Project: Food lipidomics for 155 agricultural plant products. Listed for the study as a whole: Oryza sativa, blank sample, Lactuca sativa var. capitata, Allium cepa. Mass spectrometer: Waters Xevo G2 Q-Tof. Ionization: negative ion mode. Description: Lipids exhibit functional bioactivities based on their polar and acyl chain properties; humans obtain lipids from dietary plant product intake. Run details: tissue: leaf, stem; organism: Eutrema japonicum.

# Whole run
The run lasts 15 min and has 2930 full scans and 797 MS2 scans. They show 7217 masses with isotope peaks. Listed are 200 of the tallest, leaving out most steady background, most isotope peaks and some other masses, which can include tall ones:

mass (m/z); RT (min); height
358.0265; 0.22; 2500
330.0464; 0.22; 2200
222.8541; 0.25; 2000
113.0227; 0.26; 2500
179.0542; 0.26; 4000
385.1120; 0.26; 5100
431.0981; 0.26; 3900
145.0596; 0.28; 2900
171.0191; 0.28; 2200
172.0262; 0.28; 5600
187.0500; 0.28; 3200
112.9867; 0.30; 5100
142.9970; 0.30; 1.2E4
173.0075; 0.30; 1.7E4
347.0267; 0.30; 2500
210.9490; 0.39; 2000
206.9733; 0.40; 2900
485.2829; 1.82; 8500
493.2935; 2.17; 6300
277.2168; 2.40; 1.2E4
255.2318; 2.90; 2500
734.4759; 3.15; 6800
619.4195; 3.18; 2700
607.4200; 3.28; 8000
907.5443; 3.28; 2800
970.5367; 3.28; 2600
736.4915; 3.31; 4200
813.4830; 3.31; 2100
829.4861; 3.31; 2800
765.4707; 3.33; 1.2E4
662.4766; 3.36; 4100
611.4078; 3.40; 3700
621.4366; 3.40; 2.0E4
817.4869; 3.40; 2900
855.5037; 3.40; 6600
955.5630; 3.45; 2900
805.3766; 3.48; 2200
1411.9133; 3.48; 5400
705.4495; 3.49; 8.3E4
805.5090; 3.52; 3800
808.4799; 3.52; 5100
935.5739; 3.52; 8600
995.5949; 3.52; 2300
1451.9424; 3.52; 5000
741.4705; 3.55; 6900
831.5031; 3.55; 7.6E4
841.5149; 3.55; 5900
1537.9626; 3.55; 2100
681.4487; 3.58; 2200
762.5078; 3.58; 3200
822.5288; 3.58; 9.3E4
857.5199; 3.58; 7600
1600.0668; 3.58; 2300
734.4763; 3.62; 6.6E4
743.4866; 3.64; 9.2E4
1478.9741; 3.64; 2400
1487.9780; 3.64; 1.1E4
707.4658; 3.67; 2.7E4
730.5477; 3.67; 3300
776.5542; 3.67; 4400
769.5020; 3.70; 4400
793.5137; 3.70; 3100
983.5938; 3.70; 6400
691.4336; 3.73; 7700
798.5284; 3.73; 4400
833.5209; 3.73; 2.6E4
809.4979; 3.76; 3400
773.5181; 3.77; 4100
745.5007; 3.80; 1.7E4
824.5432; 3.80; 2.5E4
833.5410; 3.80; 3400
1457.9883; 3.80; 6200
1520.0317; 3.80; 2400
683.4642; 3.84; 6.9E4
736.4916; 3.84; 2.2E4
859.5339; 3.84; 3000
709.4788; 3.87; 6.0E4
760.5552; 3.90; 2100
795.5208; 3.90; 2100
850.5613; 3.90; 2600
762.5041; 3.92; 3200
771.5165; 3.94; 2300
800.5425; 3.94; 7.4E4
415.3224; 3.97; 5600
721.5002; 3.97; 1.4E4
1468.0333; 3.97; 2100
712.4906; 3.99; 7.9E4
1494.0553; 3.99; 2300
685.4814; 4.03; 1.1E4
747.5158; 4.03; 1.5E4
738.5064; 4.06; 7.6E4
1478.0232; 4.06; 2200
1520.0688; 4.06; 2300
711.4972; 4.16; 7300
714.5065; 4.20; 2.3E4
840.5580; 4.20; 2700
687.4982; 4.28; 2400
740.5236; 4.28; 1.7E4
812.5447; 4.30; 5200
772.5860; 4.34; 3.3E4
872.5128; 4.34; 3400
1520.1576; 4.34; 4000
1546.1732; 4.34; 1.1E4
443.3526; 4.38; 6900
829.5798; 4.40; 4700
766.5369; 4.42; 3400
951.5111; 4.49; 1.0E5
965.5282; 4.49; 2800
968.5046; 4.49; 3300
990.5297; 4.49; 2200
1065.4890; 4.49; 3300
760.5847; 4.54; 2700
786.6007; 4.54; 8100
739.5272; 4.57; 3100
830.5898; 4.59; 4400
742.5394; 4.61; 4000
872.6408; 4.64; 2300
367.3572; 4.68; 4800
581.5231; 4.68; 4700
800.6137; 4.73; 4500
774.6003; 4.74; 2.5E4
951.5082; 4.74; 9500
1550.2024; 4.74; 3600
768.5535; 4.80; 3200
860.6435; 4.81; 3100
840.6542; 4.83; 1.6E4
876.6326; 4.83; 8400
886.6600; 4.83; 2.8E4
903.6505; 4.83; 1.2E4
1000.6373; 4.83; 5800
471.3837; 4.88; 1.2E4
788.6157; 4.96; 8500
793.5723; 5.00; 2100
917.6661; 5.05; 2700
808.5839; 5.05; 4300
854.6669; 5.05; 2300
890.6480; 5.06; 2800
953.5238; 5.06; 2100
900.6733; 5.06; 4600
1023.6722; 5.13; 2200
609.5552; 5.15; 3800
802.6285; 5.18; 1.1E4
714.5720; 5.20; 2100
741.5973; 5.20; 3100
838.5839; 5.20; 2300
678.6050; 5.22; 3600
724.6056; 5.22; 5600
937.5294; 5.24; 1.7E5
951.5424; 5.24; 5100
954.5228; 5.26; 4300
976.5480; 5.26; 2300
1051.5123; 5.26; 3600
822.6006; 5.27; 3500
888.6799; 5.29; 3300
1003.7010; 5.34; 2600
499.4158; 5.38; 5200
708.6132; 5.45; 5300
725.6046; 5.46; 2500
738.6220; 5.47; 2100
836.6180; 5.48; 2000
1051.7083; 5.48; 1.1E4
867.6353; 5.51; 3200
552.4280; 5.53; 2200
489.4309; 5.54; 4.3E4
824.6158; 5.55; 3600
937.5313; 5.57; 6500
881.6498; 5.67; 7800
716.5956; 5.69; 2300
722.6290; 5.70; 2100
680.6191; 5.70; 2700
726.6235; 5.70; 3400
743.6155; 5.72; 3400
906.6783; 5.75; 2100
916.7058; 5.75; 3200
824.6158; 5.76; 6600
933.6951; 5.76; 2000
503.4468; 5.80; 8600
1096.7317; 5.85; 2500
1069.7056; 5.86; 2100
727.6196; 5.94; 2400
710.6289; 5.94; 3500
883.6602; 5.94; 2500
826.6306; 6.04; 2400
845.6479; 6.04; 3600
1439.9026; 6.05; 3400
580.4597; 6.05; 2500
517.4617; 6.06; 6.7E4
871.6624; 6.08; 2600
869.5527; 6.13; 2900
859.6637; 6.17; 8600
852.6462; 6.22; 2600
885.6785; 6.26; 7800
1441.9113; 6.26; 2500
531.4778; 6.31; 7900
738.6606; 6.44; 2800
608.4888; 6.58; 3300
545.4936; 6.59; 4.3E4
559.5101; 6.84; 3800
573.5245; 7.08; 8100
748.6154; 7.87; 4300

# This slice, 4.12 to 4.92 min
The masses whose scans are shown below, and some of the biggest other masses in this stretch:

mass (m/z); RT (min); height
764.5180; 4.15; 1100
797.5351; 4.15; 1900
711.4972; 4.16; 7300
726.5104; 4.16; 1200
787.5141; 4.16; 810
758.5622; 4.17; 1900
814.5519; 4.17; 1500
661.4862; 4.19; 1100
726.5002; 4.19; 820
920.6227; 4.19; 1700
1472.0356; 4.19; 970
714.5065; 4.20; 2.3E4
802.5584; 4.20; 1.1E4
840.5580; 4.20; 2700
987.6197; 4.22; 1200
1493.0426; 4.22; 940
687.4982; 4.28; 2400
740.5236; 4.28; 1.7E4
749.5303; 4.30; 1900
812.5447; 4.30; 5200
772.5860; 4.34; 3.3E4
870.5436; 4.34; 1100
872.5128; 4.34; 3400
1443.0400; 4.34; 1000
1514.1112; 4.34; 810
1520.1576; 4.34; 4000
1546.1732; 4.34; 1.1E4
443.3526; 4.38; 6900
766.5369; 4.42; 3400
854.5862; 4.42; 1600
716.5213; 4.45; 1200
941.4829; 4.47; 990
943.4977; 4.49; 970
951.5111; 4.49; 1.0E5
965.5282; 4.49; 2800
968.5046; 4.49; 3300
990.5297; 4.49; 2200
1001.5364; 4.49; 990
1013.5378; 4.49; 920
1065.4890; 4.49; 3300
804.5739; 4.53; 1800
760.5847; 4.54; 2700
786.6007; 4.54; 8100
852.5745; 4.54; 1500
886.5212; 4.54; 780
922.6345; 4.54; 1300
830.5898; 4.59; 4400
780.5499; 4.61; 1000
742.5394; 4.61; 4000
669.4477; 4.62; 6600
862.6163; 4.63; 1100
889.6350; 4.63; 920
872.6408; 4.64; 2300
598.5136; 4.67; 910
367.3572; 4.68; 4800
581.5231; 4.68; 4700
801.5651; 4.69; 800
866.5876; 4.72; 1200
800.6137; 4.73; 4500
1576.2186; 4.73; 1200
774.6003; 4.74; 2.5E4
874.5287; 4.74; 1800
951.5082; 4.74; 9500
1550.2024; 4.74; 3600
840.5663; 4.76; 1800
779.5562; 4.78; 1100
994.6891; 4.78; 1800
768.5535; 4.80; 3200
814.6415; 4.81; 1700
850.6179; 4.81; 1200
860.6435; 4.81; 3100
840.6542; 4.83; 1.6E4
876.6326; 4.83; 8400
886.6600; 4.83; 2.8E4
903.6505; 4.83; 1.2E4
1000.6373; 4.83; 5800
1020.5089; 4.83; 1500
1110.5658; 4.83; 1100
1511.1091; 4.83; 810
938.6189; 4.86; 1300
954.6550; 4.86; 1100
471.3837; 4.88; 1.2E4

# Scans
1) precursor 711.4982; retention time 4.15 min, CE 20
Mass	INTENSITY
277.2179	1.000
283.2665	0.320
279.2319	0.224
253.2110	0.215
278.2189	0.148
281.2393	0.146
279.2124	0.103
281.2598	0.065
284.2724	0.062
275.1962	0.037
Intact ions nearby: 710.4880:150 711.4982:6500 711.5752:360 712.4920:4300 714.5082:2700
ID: Level 3: related to *OCC(COP(=O)(O)OC)O* with * = 2 chains, 36:2 in total, with -H2 (-2.0157 Da). 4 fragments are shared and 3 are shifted. Likely C40H73O8P, observed as [M-H]-. The link is tentative.
Peak assignments:
- 277.2179 = C18H29O2-
- 279.2319 = C18H31O2-
- 283.2665 = C18H35O2-

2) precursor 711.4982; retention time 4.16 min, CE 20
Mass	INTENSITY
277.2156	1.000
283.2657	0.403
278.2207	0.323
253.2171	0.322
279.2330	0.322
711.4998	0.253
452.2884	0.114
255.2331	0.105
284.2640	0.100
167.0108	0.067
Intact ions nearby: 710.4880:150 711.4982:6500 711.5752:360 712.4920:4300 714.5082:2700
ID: C40H72O8P-; most likely C40H73O8P as [M-H]-. No structure assigned. Estimated probability 0.94. Likely class: Glycerophospholipids.
Peak assignments:
- 167.0108 = C4H8O5P-
- 253.2171 = C16H29O2-
- 255.2331 = C16H31O2-
- 277.2156 = C18H29O2-
- 279.2330 = C18H31O2-
- 283.2657 = C18H35O2-
- 711.4998 = C40H72O8P- precursor

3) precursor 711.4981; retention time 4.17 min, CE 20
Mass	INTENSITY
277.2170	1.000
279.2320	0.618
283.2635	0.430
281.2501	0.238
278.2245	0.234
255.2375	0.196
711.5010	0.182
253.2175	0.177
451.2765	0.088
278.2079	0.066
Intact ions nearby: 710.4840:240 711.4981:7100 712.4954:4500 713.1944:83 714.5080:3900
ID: C40H72O8P-; most likely C40H73O8P as [M-H]-. No structure assigned. Estimated probability 0.96. Likely class: Glycerophospholipids.
Peak assignments:
- 253.2175 = C16H29O2-
- 277.2170 = C18H29O2-
- 279.2320 = C18H31O2-
- 281.2501 = C18H33O2-
- 283.2635 = C18H35O2-
- 711.5010 = C40H72O8P- precursor

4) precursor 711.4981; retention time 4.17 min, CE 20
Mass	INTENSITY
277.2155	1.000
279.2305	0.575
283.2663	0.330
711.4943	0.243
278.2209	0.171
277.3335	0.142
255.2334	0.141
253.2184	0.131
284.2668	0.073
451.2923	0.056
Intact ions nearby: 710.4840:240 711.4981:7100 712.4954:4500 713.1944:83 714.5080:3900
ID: C40H72O8P-; most likely C40H73O8P as [M-H]-. No structure assigned. Estimated probability 0.83. Likely class: Glycerophospholipids. This scan alone may not settle the call.
Ranked candidates for C40H73O8P [M-H]-:
- CCC=CCC=CCC=CCCCCCCCC(=O)OC(COC(=O)CCCCCCCCCCCCCCCCC)COP(=O)(O)OC 39%
- CCC=CCC=CCC=CCCCCCCCC(=O)OC(COC(=O)CCCCCCCCCCCCCCCC)COP(=O)(O)OCC 3%
- CCCCCC=CCC=CCCCCCCCCCC(=O)OC(COC(=O)CCCCCCCC=CCCCCCC)COP(=O)(O)OC 3%
- not listed 55%
Peak assignments:
- 253.2184 = C16H29O2-
- 255.2334 = C16H31O2-
- 277.2155 = C18H29O2-
- 283.2663 = C18H35O2-
- 711.4943 = C40H72O8P- precursor

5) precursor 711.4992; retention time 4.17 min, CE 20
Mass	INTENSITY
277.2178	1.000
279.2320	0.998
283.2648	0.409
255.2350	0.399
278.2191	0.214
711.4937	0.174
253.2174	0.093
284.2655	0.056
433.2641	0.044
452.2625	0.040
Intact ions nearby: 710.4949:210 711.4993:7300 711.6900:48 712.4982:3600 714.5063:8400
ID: C40H72O8P-; most likely C40H73O8P as [M-H]-. No structure assigned. Estimated probability 0.95. Likely class: Glycerophospholipids.
Peak assignments:
- 253.2174 = C16H29O2-
- 255.2350 = C16H31O2-
- 277.2178 = C18H29O2-
- 279.2320 = C18H31O2-
- 283.2648 = C18H35O2-
- 711.4937 = C40H72O8P- precursor

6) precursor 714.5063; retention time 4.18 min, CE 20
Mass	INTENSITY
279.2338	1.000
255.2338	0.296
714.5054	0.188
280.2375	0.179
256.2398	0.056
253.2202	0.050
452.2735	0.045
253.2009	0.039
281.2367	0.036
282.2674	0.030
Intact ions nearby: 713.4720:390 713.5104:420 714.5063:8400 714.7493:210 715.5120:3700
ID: C39H73NO8P-; most likely C39H74NO8P as [M-H]-. No structure assigned. Estimated probability 1.00.
Peak assignments:
- 255.2338 = C16H31O2-
- 279.2338 = C18H31O2-
- 714.5054 = C39H73NO8P- precursor

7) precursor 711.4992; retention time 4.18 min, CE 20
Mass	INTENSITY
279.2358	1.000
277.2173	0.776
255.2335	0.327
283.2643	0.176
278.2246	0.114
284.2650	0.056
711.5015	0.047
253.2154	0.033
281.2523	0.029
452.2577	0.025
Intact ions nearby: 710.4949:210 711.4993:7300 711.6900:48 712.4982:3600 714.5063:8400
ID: Ion formula C40H72O8P-; adduct and structure open. Estimated probability 1.00. Likely class: Glycerophospholipids.
Peak assignments:
- 255.2335 = C16H31O2-
- 277.2173 = C18H29O2-
- 283.2643 = C18H35O2-
- 711.5015 = C40H72O8P- precursor

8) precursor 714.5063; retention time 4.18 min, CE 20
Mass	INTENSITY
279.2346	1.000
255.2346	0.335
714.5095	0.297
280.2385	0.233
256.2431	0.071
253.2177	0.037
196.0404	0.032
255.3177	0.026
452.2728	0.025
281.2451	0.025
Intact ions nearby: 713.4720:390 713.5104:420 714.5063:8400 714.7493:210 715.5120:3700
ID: [M-H]- of PE 16:0_18:2, C39H74NO8P (rule-based lipid annotation). Chain lengths come from the fragments; sn-positions and double-bond positions are open.
Peak assignments:
- 255.2346 = C16H31O2-
- 279.2346 = C18H31O2-
- 714.5095 = C39H73NO8P- precursor

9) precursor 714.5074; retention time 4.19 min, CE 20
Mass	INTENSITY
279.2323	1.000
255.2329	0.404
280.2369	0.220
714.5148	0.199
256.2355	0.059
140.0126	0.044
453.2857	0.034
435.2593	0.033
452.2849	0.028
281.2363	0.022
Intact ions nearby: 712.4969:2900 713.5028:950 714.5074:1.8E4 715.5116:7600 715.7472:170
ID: Fragments are those of a phosphatidylethanolamine. Mass fits PE 16:0_18:2, C39H74NO8P, as [M-H]-. Chain lengths come from the fragments; sn-positions and double-bond positions are open.
Peak assignments:
- 140.0126 = C2H7NO4P-
- 255.2329 = C16H31O2-
- 279.2323 = C18H31O2-
- 714.5148 = C39H73NO8P- precursor

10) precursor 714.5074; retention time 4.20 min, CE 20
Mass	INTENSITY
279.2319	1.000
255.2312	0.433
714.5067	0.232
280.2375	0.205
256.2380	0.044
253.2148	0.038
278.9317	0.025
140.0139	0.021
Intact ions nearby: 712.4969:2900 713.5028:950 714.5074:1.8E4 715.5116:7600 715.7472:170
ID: [M-H]- of PE 16:0_18:2, C39H74NO8P (rule-based lipid annotation).
Peak assignments:
- 255.2312 = C16H31O2-
- 279.2319 = C18H31O2-
- 714.5067 = C39H73NO8P- precursor

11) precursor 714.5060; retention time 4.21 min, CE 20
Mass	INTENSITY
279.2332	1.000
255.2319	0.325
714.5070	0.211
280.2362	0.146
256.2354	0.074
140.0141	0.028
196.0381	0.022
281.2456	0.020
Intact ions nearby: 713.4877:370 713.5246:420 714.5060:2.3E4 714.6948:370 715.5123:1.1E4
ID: [M-H]- of PE 16:0_18:2, C39H74NO8P (rule-based lipid annotation). Chain lengths come from the fragments; sn-positions and double-bond positions are open.
Peak assignments:
- 255.2319 = C16H31O2-
- 279.2332 = C18H31O2-
- 714.5070 = C39H73NO8P- precursor

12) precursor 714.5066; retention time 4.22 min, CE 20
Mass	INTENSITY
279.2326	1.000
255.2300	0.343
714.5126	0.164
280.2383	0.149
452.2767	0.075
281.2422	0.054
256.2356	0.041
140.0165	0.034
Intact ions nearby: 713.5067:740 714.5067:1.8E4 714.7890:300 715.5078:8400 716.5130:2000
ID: C39H73NO8P-; most likely C39H74NO8P as [M-H]-. No structure assigned. Estimated probability 1.00. Likely class: Glycerophospholipids.
Peak assignments:
- 279.2326 = C18H31O2-
- 452.2767 = C21H43NO7P-
- 714.5126 = C39H73NO8P- precursor

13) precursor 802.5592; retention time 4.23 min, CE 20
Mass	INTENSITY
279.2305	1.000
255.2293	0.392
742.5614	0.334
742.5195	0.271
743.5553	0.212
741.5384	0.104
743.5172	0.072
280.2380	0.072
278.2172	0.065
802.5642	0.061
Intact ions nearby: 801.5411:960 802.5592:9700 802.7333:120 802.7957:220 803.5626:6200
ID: Ion formula C43H81NO10P-; adduct and structure open.

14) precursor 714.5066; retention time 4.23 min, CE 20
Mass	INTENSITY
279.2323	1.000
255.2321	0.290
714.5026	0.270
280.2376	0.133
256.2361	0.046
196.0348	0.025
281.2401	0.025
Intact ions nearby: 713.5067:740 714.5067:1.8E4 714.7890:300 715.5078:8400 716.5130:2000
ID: C39H73NO8P-; most likely C39H74NO8P as [M-H]-. No structure assigned. Estimated probability 1.00.
Peak assignments:
- 255.2321 = C16H31O2-
- 279.2323 = C18H31O2-
- 714.5026 = C39H73NO8P- precursor

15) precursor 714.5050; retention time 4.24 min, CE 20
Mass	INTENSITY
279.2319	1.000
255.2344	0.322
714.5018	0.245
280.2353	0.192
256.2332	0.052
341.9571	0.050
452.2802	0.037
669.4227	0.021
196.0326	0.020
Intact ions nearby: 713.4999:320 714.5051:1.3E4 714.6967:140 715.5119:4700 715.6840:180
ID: C39H73NO8P-; most likely C39H74NO8P as [M-H]-. No structure assigned. Estimated probability 1.00. Likely class: Glycerophospholipids.
Peak assignments:
- 255.2344 = C16H31O2-
- 279.2319 = C18H31O2-
- 714.5018 = C39H73NO8P- precursor

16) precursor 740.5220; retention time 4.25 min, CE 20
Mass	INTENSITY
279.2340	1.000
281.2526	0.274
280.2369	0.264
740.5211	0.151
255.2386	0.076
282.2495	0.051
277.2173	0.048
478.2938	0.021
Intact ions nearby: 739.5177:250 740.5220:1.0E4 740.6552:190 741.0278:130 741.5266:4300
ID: C41H75NO8P-; most likely C41H76NO8P as [M-H]-. No structure assigned. Estimated probability 0.97. Likely class: Glycerophospholipids.
Peak assignments:
- 277.2173 = C18H29O2-
- 279.2340 = C18H31O2-
- 740.5211 = C41H75NO8P- precursor

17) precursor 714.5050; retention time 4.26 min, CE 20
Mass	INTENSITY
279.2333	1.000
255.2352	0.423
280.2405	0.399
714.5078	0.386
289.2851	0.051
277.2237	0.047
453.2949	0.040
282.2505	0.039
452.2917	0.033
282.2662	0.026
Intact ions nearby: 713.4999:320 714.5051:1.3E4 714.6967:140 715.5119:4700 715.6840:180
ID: C39H73NO8P-; most likely C39H74NO8P as [M-H]-. No structure assigned. Estimated probability 0.98. Likely class: Glycerophospholipids.
Peak assignments:
- 279.2333 = C18H31O2-
- 453.2949 = C22H46O7P-
- 714.5078 = C39H73NO8P- precursor

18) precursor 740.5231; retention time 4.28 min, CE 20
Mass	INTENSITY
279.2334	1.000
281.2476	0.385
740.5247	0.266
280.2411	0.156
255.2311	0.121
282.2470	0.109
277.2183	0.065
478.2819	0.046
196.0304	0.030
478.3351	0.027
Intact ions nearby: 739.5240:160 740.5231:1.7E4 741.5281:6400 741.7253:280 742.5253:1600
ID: phosphatidylethanolamine; PE 18:1_18:2; C41H76NO8P; [M-H]-. Double-bond positions are not determined.
Peak assignments:
- 255.2311 = C16H31O2-
- 277.2183 = C18H29O2-
- 279.2334 = C18H31O2-
- 281.2476 = C18H33O2-
- 740.5247 = C41H75NO8P- precursor

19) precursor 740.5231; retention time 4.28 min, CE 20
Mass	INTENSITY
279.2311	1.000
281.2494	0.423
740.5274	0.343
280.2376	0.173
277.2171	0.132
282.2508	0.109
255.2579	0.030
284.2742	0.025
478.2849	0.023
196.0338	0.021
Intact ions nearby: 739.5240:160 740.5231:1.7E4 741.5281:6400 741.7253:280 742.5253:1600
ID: A weak lead: PE 36:3, C41H76NO8P, [M-H]-. Estimated probability 0.50.
Peak assignments:
- 277.2171 = C18H29O2-
- 279.2311 = C18H31O2-
- 281.2494 = C18H33O2-
- 740.5274 = C41H75NO8P- precursor

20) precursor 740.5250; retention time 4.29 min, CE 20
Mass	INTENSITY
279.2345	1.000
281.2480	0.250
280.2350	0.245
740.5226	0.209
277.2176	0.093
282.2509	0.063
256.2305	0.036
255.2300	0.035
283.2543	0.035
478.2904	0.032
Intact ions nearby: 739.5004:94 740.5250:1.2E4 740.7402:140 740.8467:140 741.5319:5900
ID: C41H75NO8P-; most likely C41H76NO8P as [M-H]-. No structure assigned. Estimated probability 0.96. Likely class: Glycerophospholipids.
Peak assignments:
- 277.2176 = C18H29O2-
- 279.2345 = C18H31O2-
- 281.2480 = C18H33O2-
- 740.5226 = C41H75NO8P- precursor

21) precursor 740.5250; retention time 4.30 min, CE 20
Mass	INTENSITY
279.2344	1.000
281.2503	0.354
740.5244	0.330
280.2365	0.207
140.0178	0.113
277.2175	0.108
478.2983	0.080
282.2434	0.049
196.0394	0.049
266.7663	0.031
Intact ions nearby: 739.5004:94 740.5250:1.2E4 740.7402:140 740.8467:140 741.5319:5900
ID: phosphatidylethanolamine; PE 18:1_18:2; C41H76NO8P; [M-H]-.
Peak assignments:
- 277.2175 = C18H29O2-
- 279.2344 = C18H31O2-
- 281.2503 = C18H33O2-
- 282.2434 = C17H32NO2-
- 740.5244 = C41H75NO8P- precursor

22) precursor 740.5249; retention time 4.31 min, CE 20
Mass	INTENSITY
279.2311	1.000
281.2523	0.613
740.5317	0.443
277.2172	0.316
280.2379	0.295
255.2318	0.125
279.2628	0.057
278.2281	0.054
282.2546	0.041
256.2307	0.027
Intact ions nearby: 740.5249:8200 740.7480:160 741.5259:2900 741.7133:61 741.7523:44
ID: A weak lead: PE 36:3, C41H76NO8P, [M-H]-. Estimated probability 0.51.
Peak assignments:
- 255.2318 = C16H31O2-
- 277.2172 = C18H29O2-
- 279.2311 = C18H31O2-
- 740.5317 = C41H75NO8P- precursor

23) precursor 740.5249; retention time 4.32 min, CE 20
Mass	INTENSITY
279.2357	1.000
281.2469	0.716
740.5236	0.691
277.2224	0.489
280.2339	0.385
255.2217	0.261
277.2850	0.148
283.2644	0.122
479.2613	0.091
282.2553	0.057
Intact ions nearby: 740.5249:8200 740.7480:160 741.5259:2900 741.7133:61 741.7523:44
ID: Ion formula C41H75NO8P-; adduct and structure open.

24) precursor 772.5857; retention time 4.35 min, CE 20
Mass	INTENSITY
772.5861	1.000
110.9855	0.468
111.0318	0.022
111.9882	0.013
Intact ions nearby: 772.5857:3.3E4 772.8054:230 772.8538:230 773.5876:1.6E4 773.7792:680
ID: Tentative composition C43H83NO8P-. Estimated probability 0.53.
Peak assignments:
- 110.9855 = CH4O4P-
- 772.5861 = C43H83NO8P- precursor

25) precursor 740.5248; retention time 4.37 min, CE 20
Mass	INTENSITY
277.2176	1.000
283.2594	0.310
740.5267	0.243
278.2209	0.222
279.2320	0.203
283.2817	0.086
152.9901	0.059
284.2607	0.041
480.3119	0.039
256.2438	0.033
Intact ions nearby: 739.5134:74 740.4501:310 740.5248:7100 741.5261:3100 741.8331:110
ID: C41H75NO8P-; most likely C41H76NO8P as [M-H]-. No structure assigned. Estimated probability 0.99. Likely class: Glycerophospholipids.
Peak assignments:
- 277.2176 = C18H29O2-
- 279.2320 = C18H31O2-
- 740.5267 = C41H75NO8P- precursor

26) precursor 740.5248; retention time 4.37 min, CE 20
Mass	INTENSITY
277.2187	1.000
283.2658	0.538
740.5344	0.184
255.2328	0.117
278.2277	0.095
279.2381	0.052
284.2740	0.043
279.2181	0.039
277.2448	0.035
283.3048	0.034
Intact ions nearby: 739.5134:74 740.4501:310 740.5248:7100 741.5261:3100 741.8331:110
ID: [M-H]- of PE 18:0_18:3, C41H76NO8P (rule-based lipid annotation). Double-bond positions are not determined.
Peak assignments:
- 255.2328 = C16H31O2-
- 277.2187 = C18H29O2-
- 283.2658 = C18H35O2-

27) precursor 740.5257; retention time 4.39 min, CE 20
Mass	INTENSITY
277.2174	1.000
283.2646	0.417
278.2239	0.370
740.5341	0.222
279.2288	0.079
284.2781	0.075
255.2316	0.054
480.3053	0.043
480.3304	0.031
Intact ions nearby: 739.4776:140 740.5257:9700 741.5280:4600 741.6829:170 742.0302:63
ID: C41H75NO8P-; most likely C41H76NO8P as [M-H]-. No structure assigned. Estimated probability 0.99. Likely class: Glycerophospholipids.
Peak assignments:
- 255.2316 = C16H31O2-
- 277.2174 = C18H29O2-
- 283.2646 = C18H35O2-

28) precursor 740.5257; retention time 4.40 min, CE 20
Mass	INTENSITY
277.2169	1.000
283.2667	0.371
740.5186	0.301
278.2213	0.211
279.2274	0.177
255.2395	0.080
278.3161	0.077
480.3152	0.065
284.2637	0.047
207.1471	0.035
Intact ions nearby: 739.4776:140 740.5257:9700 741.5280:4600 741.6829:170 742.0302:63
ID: C41H75NO8P-; most likely C41H76NO8P as [M-H]-. No structure assigned. Estimated probability 0.93. Likely class: Glycerophospholipids. This scan alone may not settle the call.
Peak assignments:
- 277.2169 = C18H29O2-
- 740.5186 = C41H75NO8P- precursor

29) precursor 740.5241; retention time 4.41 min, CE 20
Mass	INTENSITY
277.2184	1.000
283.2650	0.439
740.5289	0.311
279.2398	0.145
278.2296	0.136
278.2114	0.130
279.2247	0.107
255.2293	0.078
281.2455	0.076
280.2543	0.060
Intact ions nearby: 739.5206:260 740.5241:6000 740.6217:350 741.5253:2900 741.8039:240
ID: C41H75NO8P-; most likely C41H76NO8P as [M-H]-. No structure assigned. Estimated probability 0.90. Likely class: Glycerophospholipids.
Peak assignments:
- 277.2184 = C18H29O2-
- 278.2114 = C17H28NO2-
- 283.2650 = C18H35O2-
- 740.5289 = C41H75NO8P- precursor

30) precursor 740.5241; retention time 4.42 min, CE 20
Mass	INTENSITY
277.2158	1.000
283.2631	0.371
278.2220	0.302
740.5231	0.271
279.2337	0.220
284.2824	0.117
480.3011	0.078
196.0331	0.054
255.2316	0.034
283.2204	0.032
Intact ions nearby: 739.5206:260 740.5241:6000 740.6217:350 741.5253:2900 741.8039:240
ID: [M-H]- of PE 18:0_18:3, C41H76NO8P (rule-based lipid annotation).
Peak assignments:
- 277.2158 = C18H29O2-
- 279.2337 = C18H31O2-
- 283.2631 = C18H35O2-

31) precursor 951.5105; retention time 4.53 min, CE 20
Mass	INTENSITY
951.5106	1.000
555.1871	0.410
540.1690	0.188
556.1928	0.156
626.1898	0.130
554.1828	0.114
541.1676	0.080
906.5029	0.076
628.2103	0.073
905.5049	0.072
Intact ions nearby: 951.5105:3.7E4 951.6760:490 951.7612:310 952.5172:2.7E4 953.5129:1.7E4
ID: Mass differences fit CH2O2 to 905.5049.

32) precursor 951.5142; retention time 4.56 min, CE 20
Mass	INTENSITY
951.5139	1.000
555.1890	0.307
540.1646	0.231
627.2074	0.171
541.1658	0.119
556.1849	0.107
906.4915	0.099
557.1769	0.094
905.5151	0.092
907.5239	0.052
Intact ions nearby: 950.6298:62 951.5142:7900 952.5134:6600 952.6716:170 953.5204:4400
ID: Mass differences fit CO2 to 907.5239, CH3NO to 906.4915, CH2O2 to 905.5151.

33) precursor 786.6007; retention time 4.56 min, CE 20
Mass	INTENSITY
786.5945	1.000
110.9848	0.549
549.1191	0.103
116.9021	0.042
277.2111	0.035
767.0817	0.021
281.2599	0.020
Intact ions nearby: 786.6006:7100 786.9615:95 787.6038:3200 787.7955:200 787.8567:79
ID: Tentative composition C44H85NO8P-. Estimated probability 0.56.
Peak assignments:
- 110.9848 = CH4O4P-
- 786.5945 = C44H85NO8P- precursor

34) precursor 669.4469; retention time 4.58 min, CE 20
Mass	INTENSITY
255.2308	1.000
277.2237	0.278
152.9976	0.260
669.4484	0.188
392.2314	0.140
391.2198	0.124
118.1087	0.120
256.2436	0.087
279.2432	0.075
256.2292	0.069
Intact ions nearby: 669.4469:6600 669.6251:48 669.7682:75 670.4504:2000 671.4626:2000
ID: Ion formula C37H66O8P-; adduct and structure open. This scan alone may not settle the call.

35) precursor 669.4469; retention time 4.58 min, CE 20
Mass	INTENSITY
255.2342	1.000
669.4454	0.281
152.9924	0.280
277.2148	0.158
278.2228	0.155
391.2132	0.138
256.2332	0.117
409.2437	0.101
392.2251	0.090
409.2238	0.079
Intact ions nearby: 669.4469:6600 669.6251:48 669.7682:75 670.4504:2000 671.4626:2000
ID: Lipid PA 34:3 (C37H67O8P, [M-H]-); chains and positions are not fixed. This scan alone may not settle the call. Estimated probability 0.93.
Peak assignments:
- 255.2342 = C16H31O2-
- 669.4454 = C37H66O8P- precursor

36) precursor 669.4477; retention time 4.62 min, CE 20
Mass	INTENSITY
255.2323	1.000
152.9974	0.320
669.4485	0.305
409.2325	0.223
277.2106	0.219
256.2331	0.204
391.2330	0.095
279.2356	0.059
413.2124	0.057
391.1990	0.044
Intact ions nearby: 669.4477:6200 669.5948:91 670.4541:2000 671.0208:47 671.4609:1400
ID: C37H66O8P-; most likely C37H67O8P as [M-H]-. No structure assigned. Estimated probability 0.96. Likely class: Glycerophospholipids.
Peak assignments:
- 255.2323 = C16H31O2-
- 413.2124 = C21H34O6P-
- 669.4485 = C37H66O8P- precursor

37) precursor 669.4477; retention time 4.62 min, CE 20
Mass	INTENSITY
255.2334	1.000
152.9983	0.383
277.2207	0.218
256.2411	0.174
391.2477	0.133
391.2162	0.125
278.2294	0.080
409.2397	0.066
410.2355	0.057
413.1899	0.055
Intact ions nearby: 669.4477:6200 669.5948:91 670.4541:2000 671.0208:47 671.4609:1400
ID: Lipid PA 34:3 (C37H67O8P, [M-H]-); chains and positions are not fixed. Estimated probability 1.00.
Peak assignments:
- 255.2334 = C16H31O2-
- 391.2477 = C23H35O5-

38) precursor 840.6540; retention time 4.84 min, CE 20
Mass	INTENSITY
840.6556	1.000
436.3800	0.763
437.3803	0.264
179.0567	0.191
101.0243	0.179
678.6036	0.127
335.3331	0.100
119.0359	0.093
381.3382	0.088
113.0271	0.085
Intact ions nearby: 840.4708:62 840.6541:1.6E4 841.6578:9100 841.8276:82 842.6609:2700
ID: A weak lead: HexCer 42:2;O4, C48H91NO10, [M-H]-. Estimated probability 0.70.
Peak assignments:
- 101.0243 = C4H5O3-
- 119.0359 = C4H7O4-
- 179.0567 = C6H11O6-
- 335.3331 = C23H43O-
- 381.3382 = C24H45O3-
- 436.3800 = C27H50NO3-
- 437.3803 = C31H49O-
- 678.6036 = C42H80NO5-
- 840.6556 = C48H90NO10- precursor

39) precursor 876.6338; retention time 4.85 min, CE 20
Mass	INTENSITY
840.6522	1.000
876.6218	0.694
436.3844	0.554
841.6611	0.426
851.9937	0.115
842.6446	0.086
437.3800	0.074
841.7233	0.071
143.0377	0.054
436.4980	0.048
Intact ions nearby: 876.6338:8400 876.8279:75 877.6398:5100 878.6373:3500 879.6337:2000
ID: Elutes with scan 38, and together they fit one molecule, C48H91NO10, as [M-H]- there and [M+Cl]- here. A weak lead: HexCer 42:2;O4, C48H91NO10, [M+Cl]-. Estimated probability 0.94.
Peak assignments:
- 437.3800 = C31H49O-
- 840.6522 = C48H90NO10- (loss of HCl)

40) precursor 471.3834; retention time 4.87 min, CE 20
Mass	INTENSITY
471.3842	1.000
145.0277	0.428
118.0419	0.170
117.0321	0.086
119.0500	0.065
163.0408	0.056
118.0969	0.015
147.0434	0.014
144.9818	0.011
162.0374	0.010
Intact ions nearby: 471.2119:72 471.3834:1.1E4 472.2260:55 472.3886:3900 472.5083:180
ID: Tentative composition C31H51O3-. The call may need more than this one scan.

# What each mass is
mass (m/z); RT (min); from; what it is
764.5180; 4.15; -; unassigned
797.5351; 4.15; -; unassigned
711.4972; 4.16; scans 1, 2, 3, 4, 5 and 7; probably C40H73O8P [M-H]-
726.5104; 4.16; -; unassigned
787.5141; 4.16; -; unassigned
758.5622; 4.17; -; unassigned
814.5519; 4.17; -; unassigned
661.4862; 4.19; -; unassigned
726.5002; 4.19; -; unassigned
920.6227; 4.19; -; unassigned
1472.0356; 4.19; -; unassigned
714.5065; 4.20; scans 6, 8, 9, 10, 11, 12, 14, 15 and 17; PE 16:0_18:2, C39H74NO8P [M-H]-
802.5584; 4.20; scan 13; probably C43H81NO10P-
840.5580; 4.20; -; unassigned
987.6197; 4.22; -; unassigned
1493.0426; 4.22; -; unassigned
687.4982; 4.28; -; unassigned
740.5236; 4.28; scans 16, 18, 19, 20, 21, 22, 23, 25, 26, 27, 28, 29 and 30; PE 18:1_18:2, C41H76NO8P [M-H]-
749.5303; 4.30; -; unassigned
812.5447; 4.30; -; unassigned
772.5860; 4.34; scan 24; tentatively C43H83NO8P-
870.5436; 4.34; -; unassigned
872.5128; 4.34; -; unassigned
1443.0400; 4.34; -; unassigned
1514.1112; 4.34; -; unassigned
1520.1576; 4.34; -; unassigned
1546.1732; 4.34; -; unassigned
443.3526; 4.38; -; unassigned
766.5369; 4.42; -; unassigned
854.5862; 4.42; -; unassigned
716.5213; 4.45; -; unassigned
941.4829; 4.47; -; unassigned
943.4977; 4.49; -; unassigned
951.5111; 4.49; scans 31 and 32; unassigned
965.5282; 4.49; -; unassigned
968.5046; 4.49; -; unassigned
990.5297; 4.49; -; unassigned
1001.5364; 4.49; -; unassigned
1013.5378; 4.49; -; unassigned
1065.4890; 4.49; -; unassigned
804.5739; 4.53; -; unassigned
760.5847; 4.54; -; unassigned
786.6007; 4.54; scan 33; tentatively C44H85NO8P-
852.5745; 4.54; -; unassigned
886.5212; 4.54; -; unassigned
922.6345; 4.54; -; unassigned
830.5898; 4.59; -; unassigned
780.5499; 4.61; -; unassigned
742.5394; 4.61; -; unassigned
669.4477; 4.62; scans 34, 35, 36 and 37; likely PA 34:3, C37H67O8P [M-H]-
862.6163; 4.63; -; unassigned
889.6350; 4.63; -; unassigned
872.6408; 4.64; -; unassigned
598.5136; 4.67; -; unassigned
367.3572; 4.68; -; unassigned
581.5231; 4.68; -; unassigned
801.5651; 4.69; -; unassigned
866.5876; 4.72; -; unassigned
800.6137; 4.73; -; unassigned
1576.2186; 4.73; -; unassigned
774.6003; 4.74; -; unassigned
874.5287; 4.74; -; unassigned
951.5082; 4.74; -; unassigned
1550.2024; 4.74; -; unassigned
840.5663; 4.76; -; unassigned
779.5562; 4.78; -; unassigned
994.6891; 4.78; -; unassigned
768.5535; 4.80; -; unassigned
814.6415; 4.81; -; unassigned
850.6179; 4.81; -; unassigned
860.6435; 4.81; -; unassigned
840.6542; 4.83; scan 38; tentatively HexCer 42:2;O4, C48H91NO10 [M-H]-
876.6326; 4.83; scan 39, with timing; probably [M+Cl]- of the molecule that gives 840.6542 (tentatively HexCer 42:2;O4)
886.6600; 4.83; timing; probably [M+HCOO]- of the molecule that gives 840.6542 (tentatively HexCer 42:2;O4)
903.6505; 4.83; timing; probably [M+NO3]- of the molecule that gives 840.6542 (tentatively HexCer 42:2;O4)
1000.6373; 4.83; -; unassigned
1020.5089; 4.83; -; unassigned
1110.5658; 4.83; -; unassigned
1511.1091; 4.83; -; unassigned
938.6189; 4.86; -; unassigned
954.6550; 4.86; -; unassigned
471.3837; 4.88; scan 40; tentatively C31H51O3-

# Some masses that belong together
- At 4.83 min, 4 masses probably come from one molecule, tentatively HexCer 42:2;O4 (C48H91NO10): 840.6542 [M-H]-, 886.6600 [M+HCOO]-, 876.6326 [M+Cl]- and 903.6505 [M+NO3]-.